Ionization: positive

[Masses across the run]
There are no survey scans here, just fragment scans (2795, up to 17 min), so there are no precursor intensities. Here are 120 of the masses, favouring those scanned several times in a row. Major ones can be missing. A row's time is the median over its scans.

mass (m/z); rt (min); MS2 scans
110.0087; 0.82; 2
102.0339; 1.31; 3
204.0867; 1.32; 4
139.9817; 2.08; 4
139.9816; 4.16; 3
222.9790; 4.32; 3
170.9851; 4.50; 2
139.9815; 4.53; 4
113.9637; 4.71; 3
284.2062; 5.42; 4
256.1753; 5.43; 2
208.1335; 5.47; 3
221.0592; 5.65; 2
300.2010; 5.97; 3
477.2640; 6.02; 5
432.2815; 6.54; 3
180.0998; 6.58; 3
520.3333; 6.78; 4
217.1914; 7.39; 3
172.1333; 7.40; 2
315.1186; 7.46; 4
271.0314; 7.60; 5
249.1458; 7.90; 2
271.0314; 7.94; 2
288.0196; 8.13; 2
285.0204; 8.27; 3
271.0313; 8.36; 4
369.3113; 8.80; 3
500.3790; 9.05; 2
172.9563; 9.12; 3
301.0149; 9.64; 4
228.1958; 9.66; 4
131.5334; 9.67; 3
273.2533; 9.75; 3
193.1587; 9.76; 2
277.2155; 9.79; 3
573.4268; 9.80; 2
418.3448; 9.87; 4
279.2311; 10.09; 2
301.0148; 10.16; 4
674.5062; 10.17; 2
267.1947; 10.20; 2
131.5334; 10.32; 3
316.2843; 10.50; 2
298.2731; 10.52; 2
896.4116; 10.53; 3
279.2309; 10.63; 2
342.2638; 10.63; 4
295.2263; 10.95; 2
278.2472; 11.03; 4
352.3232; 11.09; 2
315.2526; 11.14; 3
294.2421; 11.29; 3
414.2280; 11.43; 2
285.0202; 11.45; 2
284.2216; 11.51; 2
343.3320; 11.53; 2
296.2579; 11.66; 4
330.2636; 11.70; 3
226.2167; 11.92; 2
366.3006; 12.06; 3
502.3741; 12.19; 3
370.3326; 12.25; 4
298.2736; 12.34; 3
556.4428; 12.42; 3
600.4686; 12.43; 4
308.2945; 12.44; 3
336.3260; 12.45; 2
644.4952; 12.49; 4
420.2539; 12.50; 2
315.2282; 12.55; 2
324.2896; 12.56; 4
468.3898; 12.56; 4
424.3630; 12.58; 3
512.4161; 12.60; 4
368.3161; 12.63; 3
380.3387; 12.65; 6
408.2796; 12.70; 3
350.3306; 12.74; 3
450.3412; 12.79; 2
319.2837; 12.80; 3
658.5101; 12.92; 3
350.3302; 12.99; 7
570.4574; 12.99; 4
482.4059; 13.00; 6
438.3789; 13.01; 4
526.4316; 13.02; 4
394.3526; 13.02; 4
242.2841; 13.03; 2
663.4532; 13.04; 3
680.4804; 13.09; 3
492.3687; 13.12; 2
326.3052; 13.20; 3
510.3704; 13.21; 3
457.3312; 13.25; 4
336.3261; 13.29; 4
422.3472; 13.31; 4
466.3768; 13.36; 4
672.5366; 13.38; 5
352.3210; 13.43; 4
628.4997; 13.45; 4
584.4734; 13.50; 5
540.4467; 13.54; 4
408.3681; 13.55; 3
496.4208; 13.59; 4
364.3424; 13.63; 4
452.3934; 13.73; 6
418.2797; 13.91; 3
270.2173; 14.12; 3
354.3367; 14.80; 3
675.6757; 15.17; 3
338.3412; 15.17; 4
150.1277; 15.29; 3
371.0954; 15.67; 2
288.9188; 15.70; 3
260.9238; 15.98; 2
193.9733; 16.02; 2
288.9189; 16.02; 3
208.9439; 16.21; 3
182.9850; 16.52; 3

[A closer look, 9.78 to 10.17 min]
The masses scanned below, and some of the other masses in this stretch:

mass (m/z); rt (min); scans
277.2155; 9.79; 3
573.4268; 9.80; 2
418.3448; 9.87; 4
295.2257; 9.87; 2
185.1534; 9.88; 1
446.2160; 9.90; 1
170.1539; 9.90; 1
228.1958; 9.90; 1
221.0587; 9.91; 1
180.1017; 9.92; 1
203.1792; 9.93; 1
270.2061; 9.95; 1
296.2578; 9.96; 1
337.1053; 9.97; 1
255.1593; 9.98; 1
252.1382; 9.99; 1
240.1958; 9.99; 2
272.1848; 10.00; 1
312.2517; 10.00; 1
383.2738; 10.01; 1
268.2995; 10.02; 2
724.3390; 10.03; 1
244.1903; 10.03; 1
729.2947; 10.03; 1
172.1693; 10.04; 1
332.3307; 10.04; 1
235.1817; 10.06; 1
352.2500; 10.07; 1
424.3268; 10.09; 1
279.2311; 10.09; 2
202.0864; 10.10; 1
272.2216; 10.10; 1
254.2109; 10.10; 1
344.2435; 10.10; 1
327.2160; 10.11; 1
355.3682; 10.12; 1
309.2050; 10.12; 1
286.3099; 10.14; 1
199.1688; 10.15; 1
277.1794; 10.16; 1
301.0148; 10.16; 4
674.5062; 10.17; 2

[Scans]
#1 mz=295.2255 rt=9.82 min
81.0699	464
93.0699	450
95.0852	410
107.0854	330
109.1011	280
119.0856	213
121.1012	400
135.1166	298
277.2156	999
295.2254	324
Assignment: The ion is C18H31O3+. (p = 1.00).
Peak formulas, by exact mass:
- 295.2254 C18H31O3+ precursor
- 277.2156 C18H29O2+
- 135.1166 C10H15+
- 121.1012 C9H13+
- 119.0856 C9H11+
- 109.1011 C8H13+
- 107.0854 C8H11+
- 95.0852 C7H11+
- 93.0699 C7H9+
- 81.0699 C6H9+

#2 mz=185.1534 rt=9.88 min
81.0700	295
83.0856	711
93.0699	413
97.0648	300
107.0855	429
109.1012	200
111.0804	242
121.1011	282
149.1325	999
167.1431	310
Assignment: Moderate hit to delta-Undecalactone, CCCCCCC1CCCC(=O)O1; C11H20O2 as [M+H]+. The formula is firmer than the structure. Ambiguous: gamma-Undecalactone (CCCCCCCC1CCC(=O)O1) fits too. Class: Organoheterocyclic compounds / Lactones.
Peak formulas, by exact mass:
- 167.1431 C11H19O+
- 149.1325 C11H17+
- 121.1011 C9H13+
- 111.0804 C7H11O+
- 109.1012 C8H13+
- 107.0855 C8H11+
- 97.0648 C6H9O+
- 93.0699 C7H9+
- 83.0856 C6H11+
- 81.0700 C6H9+

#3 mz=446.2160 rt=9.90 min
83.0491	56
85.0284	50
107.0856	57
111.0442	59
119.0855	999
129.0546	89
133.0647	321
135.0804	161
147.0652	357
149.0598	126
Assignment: Best formula C23H29N5O3 as [M+Na]+; not identified further.
Peak formulas, by exact mass:
- 149.0598 C9H9O2+
- 135.0804 C9H11O+
- 133.0647 C9H9O+
- 129.0546 C6H9O3+
- 119.0855 C9H11+
- 111.0442 C6H7O2+
- 107.0856 C8H11+
- 85.0284 C4H5O2+
- 83.0491 C5H7O+

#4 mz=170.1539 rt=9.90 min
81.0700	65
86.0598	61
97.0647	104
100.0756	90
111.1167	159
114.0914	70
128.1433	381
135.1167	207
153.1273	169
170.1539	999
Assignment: Ion C10H20NO+, likely [M+H]+ of C10H19NO; structure open. (p = 0.85).
Peak formulas, by exact mass:
- 170.1539 C10H20NO+ precursor
- 153.1273 C10H17O+
- 135.1167 C10H15+
- 128.1433 C8H18N+
- 114.0914 C6H12NO+
- 111.1167 C8H15+
- 100.0756 C5H10NO+
- 97.0647 C6H9O+
- 86.0598 C4H8NO+
- 81.0700 C6H9+

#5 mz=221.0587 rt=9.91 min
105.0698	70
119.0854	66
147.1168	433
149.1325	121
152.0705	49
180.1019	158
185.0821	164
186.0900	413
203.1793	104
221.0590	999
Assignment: Ion C10H10ClN4+, likely [M+H]+ of C10H9ClN4; structure open.

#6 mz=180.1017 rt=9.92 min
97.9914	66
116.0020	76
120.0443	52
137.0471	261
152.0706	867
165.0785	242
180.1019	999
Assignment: Ion C10H14NO2+, likely [M+H]+ of C10H13NO2; structure open. (p = 0.99). Likely class: Benzene and substituted derivatives.
Chance of each structure for C10H13NO2 [M+H]+:
- ethyl 4-(methylamino)benzoate, CCOC(=O)c1ccc(NC)cc1 0.46
- none of these 0.54
Peak formulas, by exact mass:
- 180.1019 C10H14NO2+ precursor
- 165.0785 C9H11NO2+•
- 152.0706 C8H10NO2+
- 137.0471 C7H7NO2+•
- 120.0443 C7H6NO+

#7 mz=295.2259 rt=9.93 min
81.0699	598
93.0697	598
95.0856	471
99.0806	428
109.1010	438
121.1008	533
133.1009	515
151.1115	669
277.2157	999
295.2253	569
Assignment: The ion is C18H31O3+. (p = 1.00).
Peak formulas, by exact mass:
- 295.2253 C18H31O3+ precursor
- 277.2157 C18H29O2+
- 151.1115 C10H15O+
- 133.1009 C10H13+
- 121.1008 C9H13+
- 109.1010 C8H13+
- 99.0806 C6H11O+
- 95.0856 C7H11+
- 93.0697 C7H9+
- 81.0699 C6H9+

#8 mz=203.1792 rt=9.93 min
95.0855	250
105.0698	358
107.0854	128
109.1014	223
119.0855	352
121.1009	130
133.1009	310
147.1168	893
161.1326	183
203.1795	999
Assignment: The ion is C15H23+. (p = 1.00).
Peak formulas, by exact mass:
- 203.1795 C15H23+ precursor
- 161.1326 C12H17+
- 147.1168 C11H15+
- 133.1009 C10H13+
- 121.1009 C9H13+
- 119.0855 C9H11+
- 109.1014 C8H13+
- 107.0854 C8H11+
- 105.0698 C8H9+
- 95.0855 C7H11+

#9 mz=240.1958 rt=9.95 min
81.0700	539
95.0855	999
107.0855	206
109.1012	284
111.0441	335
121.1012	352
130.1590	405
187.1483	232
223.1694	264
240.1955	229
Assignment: The ion is C14H26NO2+. (p = 0.99).
Peak formulas, by exact mass:
- 240.1955 C14H26NO2+ precursor
- 223.1694 C14H23O2+
- 187.1483 C14H19+
- 121.1012 C9H13+
- 111.0441 C6H7O2+
- 109.1012 C8H13+
- 107.0855 C8H11+
- 95.0855 C7H11+
- 81.0700 C6H9+

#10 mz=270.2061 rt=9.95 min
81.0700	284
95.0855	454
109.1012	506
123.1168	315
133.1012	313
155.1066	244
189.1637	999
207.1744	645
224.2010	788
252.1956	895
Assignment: The ion is C15H28NO3+. (p = 1.00).
Peak formulas, by exact mass:
- 252.1956 C15H26NO2+
- 224.2010 C14H26NO+
- 207.1744 C14H23O+
- 189.1637 C14H21+
- 155.1066 C9H15O2+
- 133.1012 C10H13+
- 123.1168 C9H15+
- 109.1012 C8H13+
- 95.0855 C7H11+
- 81.0700 C6H9+

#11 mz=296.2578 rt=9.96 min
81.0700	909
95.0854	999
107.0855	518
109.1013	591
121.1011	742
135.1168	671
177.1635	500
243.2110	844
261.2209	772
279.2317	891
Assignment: The ion is C18H34NO2+. (p = 1.00).
Peak formulas, by exact mass:
- 279.2317 C18H31O2+
- 261.2209 C18H29O+
- 243.2110 C18H27+
- 177.1635 C13H21+
- 135.1168 C10H15+
- 121.1011 C9H13+
- 109.1013 C8H13+
- 107.0855 C8H11+
- 95.0854 C7H11+
- 81.0700 C6H9+

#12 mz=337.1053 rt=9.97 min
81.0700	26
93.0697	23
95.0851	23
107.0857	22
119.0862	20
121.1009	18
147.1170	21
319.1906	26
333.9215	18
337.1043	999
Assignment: Ion formula probably C18H18NaO5+. A better scan would help confirm this. (p = 0.67).
Peak formulas, by exact mass:
- 337.1043 C18H18NaO5+ precursor
- 147.1170 C11H15+
- 121.1009 C9H13+
- 119.0862 C9H11+
- 107.0857 C8H11+
- 95.0851 C7H11+
- 93.0697 C7H9+
- 81.0700 C6H9+

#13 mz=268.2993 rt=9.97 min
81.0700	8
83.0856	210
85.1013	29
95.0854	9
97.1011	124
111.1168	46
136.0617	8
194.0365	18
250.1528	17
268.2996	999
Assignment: The ion is C18H38N+. (p = 1.00).
Peak formulas, by exact mass:
- 268.2996 C18H38N+ precursor
- 111.1168 C8H15+
- 97.1011 C7H13+
- 95.0854 C7H11+
- 85.1013 C6H13+
- 83.0856 C6H11+

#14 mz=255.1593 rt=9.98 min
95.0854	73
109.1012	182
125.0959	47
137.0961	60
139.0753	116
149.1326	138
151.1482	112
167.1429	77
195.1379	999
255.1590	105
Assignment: The ion is C14H23O4+. (p = 0.99).
Peak formulas, by exact mass:
- 255.1590 C14H23O4+ precursor
- 195.1379 C12H19O2+
- 167.1429 C11H19O+
- 151.1482 C11H19+
- 149.1326 C11H17+
- 139.0753 C8H11O2+
- 137.0961 C9H13O+
- 125.0959 C8H13O+
- 109.1012 C8H13+
- 95.0854 C7H11+

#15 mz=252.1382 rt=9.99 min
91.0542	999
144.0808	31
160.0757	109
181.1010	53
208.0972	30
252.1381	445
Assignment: The ion is C17H18NO+. (p = 1.00).
Peak formulas, by exact mass:
- 252.1381 C17H18NO+ precursor
- 181.1010 C14H13+
- 160.0757 C10H10NO+
- 91.0542 C7H7+

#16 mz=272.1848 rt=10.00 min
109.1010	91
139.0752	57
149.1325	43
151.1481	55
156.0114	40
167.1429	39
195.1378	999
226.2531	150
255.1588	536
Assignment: The ion is C14H26NO4+. (p = 1.00).
Peak formulas, by exact mass:
- 255.1588 C14H23O4+
- 195.1378 C12H19O2+
- 151.1481 C11H19+
- 149.1325 C11H17+
- 139.0752 C8H11O2+
- 109.1010 C8H13+

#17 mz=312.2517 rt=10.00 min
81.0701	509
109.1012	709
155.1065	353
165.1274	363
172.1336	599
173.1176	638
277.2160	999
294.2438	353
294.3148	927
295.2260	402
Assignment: The ion is C18H34NO3+. (p = 0.99).
Peak formulas, by exact mass:
- 295.2260 C18H31O3+
- 294.2438 C18H32NO2+
- 277.2160 C18H29O2+
- 173.1176 C9H17O3+
- 172.1336 C9H18NO2+
- 165.1274 C11H17O+
- 155.1065 C9H15O2+
- 109.1012 C8H13+
- 81.0701 C6H9+

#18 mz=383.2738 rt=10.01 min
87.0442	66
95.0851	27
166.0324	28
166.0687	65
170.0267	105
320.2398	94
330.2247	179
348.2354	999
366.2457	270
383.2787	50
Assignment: Small ions: 87.0442 C4H7O2+. Ranked ion formulas (unconfirmed): C21H39N2O2S+, score 0.17.

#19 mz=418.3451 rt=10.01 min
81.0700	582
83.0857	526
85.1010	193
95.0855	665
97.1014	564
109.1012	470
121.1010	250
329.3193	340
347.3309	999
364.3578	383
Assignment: Small ions: 121.1010 C9H13+, 109.1012 C8H13+, 97.1014 C7H13+, 95.0855 C7H11+, 85.1010 C6H13+, 83.0857 C6H11+, 81.0700 C6H9+.

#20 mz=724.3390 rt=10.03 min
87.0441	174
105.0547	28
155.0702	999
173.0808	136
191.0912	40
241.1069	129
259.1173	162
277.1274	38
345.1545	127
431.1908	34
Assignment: Ion C32H54NO17+, likely [M+NH4]+ of C32H50O17; structure open. (p = 1.00).
Chance of each structure for C32H50O17 [M+NH4]+:
- CC(O)CC(=O)OC(C)CC(=O)OC(C)CC(=O)OC(C)CC(=O)OC(C)CC(=O)OC(C)CC(=O)OC(C)CC(=O)OC(C)CC(=O)O (in silico) 0.24
- none of these 0.76
Peak formulas, by exact mass:
- 345.1545 C16H25O8+
- 259.1173 C12H19O6+
- 241.1069 C12H17O5+
- 191.0912 C8H15O5+
- 173.0808 C8H13O4+
- 155.0702 C8H11O3+
- 87.0441 C4H7O2+

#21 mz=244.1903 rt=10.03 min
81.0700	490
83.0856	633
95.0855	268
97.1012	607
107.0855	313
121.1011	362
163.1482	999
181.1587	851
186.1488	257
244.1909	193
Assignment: The ion is C13H26NO3+. (p = 1.00).
Peak formulas, by exact mass:
- 244.1909 C13H26NO3+ precursor
- 186.1488 C10H20NO2+
- 181.1587 C12H21O+
- 163.1482 C12H19+
- 121.1011 C9H13+
- 107.0855 C8H11+
- 97.1012 C7H13+
- 95.0855 C7H11+
- 83.0856 C6H11+
- 81.0700 C6H9+

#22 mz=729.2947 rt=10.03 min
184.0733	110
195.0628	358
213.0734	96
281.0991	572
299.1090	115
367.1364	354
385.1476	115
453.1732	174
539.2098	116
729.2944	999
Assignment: Comes out with scan 20, and the two masses fit one molecule, C32H50O17, as [M+NH4]+ there and [M+Na]+ here. That would make the ion C32H50NaO17+.
Chance of each structure for C32H50O17 [M+Na]+:
- CC(O)CC(=O)OC(C)CC(=O)OC(C)CC(=O)OC(C)CC(=O)OC(C)CC(=O)OC(C)CC(=O)OC(C)CC(=O)OC(C)CC(=O)O (in silico) 0.23
- none of these 0.77
Peak formulas, by exact mass:
- 729.2944 C32H50NaO17+ precursor
- 367.1364 C16H24NaO8+
- 299.1090 C12H20NaO7+
- 281.0991 C12H18NaO6+
- 213.0734 C8H14NaO5+
- 195.0628 C8H12NaO4+

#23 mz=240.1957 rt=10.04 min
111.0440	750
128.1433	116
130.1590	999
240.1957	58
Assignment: Ion C14H26NO2+, likely [M+H]+ of C14H25NO2; structure open. (p = 0.92).
Chance of each structure for C14H25NO2 [M+H]+:
- [5-[(octylamino)methyl]furan-2-yl]methanol, CCCCCCCCNCc1ccc(CO)o1 0.45
- [5-[(dibutylamino)methyl]furan-2-yl]methanol, CCCCN(CCCC)Cc1ccc(CO)o1 0.24
- [5-[[bis(2-methylpropyl)amino]methyl]furan-2-yl]methanol, CC(C)CN(Cc1ccc(CO)o1)CC(C)C 0.04
- none of these 0.27
Peak formulas, by exact mass:
- 240.1957 C14H26NO2+ precursor
- 130.1590 C8H20N+
- 128.1433 C8H18N+
- 111.0440 C6H7O2+

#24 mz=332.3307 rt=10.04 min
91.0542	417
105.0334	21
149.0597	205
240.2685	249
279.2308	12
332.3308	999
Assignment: The ion is C23H42N+. (p = 1.00). Likely class: Benzene and substituted derivatives.
Peak formulas, by exact mass:
- 332.3308 C23H42N+ precursor
- 240.2685 C16H34N+
- 91.0542 C7H7+

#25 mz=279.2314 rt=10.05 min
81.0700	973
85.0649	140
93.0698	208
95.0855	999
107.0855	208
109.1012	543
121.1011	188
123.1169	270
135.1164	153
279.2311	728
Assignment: The ion is C18H31O2+. (p = 1.00). Likely class: Fatty Acyls.
Peak formulas, by exact mass:
- 279.2311 C18H31O2+ precursor
- 135.1164 C10H15+
- 123.1169 C9H15+
- 121.1011 C9H13+
- 109.1012 C8H13+
- 107.0855 C8H11+
- 95.0855 C7H11+
- 93.0698 C7H9+
- 85.0649 C5H9O+
- 81.0700 C6H9+

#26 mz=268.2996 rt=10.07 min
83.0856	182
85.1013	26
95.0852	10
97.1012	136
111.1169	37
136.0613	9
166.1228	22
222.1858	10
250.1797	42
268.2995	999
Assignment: The ion is C18H38N+. (p = 1.00).
Peak formulas, by exact mass:
- 268.2995 C18H38N+ precursor
- 111.1169 C8H15+
- 97.1012 C7H13+
- 95.0852 C7H11+
- 85.1013 C6H13+
- 83.0856 C6H11+

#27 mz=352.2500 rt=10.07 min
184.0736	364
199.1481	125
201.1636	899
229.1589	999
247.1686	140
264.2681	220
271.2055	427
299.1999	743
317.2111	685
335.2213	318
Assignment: Unknown.

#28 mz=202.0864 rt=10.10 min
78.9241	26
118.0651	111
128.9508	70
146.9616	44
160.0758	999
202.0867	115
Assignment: Ion C12H12NO2+, likely [M+H]+ of C12H11NO2; structure open. (p = 0.83).
Chance of each structure for C12H11NO2 [M+H]+:
- CC(=O)Nc1cccc2ccc(O)cc12 0.14
- 1-(3-acetyl-1H-indol-6-yl)ethanone, CC(=O)c1ccc2c(C(C)=O)c[nH]c2c1 0.03
- (3-methylisoquinolin-1-yl) acetate, CC(=O)Oc1nc(C)cc2ccccc12 0.03
- none of these 0.80
Peak formulas, by exact mass:
- 202.0867 C12H12NO2+ precursor
- 160.0758 C10H10NO+
- 118.0651 C8H8N+

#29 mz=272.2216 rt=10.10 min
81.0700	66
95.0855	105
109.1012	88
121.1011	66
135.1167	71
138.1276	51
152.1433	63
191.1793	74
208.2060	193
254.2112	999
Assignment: Ion C15H30NO3+, likely [M+H]+ of C15H29NO3; structure open. (p = 0.98).
Chance of each structure for C15H29NO3 [M+H]+:
- 15-amino-15-oxopentadecanoic acid, NC(=O)CCCCCCCCCCCCCC(=O)O (in silico) 0.16
- none of these 0.84
Peak formulas, by exact mass:
- 254.2112 C15H28NO2+
- 208.2060 C14H26N+
- 191.1793 C14H23+
- 152.1433 C10H18N+
- 138.1276 C9H16N+
- 135.1167 C10H15+
- 121.1011 C9H13+
- 109.1012 C8H13+
- 95.0855 C7H11+
- 81.0700 C6H9+

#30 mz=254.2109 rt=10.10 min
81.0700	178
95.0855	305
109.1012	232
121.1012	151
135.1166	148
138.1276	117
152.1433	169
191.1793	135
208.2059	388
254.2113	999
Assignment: Comes out with scan 29, and together they fit one molecule, C15H29NO3, as [M+H]+ there and [M+H-H2O]+ here. So this ion is probably C15H28NO2+.
Peak formulas, by exact mass:
- 254.2113 C15H28NO2+ precursor
- 208.2059 C14H26N+
- 191.1793 C14H23+
- 152.1433 C10H18N+
- 138.1276 C9H16N+
- 135.1166 C10H15+
- 121.1012 C9H13+
- 109.1012 C8H13+
- 95.0855 C7H11+
- 81.0700 C6H9+

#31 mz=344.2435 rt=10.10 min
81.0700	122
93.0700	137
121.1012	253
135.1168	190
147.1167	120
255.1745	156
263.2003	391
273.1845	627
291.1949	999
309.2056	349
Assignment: Ion C18H34NO5+, likely [M+NH4]+ of C18H30O5; structure open. (p = 0.97).
Peak formulas, by exact mass:
- 309.2056 C18H29O4+
- 291.1949 C18H27O3+
- 273.1845 C18H25O2+
- 263.2003 C17H27O2+
- 255.1745 C18H23O+
- 147.1167 C11H15+
- 135.1168 C10H15+
- 121.1012 C9H13+
- 93.0700 C7H9+
- 81.0700 C6H9+

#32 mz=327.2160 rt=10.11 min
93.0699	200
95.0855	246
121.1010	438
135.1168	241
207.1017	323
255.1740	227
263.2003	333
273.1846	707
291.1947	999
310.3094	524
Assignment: Comes out with scan 31, and the two masses fit one molecule, C18H30O5, as [M+NH4]+ there and [M+H]+ here. The ion is then C18H31O5+.
Peak formulas, by exact mass:
- 291.1947 C18H27O3+
- 273.1846 C18H25O2+
- 263.2003 C17H27O2+
- 255.1740 C18H23O+
- 135.1168 C10H15+
- 121.1010 C9H13+
- 95.0855 C7H11+
- 93.0699 C7H9+

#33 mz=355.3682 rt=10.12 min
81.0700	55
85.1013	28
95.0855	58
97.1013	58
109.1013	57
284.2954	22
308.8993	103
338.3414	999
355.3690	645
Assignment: Ion C22H47N2O+, likely [M+H]+ of C22H46N2O; structure open. (p = 0.96).
Peak formulas, by exact mass:
- 355.3690 C22H47N2O+ precursor
- 338.3414 C22H44NO+
- 109.1013 C8H13+
- 97.1013 C7H13+
- 95.0855 C7H11+
- 81.0700 C6H9+

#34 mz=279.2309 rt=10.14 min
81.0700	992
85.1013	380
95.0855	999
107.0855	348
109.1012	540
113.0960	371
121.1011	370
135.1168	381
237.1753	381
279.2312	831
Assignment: The ion is C18H31O2+. (p = 1.00). Likely class: Fatty Acyls.
Peak formulas, by exact mass:
- 279.2312 C18H31O2+ precursor
- 135.1168 C10H15+
- 121.1011 C9H13+
- 113.0960 C7H13O+
- 109.1012 C8H13+
- 107.0855 C8H11+
- 95.0855 C7H11+
- 85.1013 C6H13+
- 81.0700 C6H9+

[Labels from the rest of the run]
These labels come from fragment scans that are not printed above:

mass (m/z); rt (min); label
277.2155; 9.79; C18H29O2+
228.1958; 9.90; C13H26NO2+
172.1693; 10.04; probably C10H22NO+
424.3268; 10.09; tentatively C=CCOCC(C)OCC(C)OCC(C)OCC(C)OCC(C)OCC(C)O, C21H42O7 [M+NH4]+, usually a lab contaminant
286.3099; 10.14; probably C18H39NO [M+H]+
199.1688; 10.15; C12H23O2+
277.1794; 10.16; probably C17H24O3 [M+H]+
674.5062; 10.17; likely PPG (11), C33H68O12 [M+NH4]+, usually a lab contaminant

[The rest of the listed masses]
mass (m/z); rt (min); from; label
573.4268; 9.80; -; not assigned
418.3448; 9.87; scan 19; not assigned
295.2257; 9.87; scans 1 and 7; C18H31O3+
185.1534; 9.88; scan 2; tentatively delta-Undecalactone or an isomer, C11H20O2 [M+H]+
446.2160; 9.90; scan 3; probably C23H29N5O3 [M+Na]+
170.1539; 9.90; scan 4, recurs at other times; probably C10H19NO [M+H]+ (perhaps background, or a peak's tail)
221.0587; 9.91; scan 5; probably C10H9ClN4 [M+H]+
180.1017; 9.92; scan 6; probably C10H13NO2 [M+H]+
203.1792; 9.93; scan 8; C15H23+
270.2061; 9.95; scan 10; C15H28NO3+
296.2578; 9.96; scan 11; C18H34NO2+
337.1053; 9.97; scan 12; tentatively C18H18NaO5+
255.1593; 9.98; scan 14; C14H23O4+
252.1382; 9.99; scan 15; C17H18NO+
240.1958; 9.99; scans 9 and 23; probably C14H25NO2 [M+H]+
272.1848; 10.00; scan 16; C14H26NO4+
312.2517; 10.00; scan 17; C18H34NO3+
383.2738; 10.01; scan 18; not assigned
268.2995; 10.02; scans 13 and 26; C18H38N+
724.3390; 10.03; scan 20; probably C32H50O17 [M+NH4]+
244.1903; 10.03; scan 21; C13H26NO3+
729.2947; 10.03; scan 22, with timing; probably [M+Na]+ of the molecule that gives 724.3390 (C32H50O17)
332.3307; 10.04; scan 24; C23H42N+
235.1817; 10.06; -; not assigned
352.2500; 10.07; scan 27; not assigned
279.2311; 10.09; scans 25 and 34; C18H31O2+
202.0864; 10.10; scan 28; probably C12H11NO2 [M+H]+
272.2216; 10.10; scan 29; probably C15H29NO3 [M+H]+
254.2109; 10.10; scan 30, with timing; probably [M+H-H2O]+ of the molecule that gives 272.2216 (C15H29NO3)
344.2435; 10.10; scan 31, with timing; probably [M+NH4]+ of the molecule that gives 327.2160 (C18H30O5)
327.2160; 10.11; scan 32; probably C18H30O5 [M+H]+
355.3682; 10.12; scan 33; probably C22H46N2O [M+H]+
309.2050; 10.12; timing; probably [M+H-H2O]+ of the molecule that gives 327.2160 (C18H30O5)
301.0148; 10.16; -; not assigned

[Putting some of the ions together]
- At 10.03 min, 2 masses probably come from one molecule, C32H50O17: 724.3390 [M+NH4]+ and 729.2947 [M+Na]+.
- At 10.10 min, 2 masses probably come from one molecule, C15H29NO3: 272.2216 [M+H]+ and 254.2109 [M+H-H2O]+.
- At 10.11 min, 3 masses probably come from one molecule, C18H30O5: 327.2160 [M+H]+, 344.2435 [M+NH4]+ and 309.2050 [M+H-H2O]+.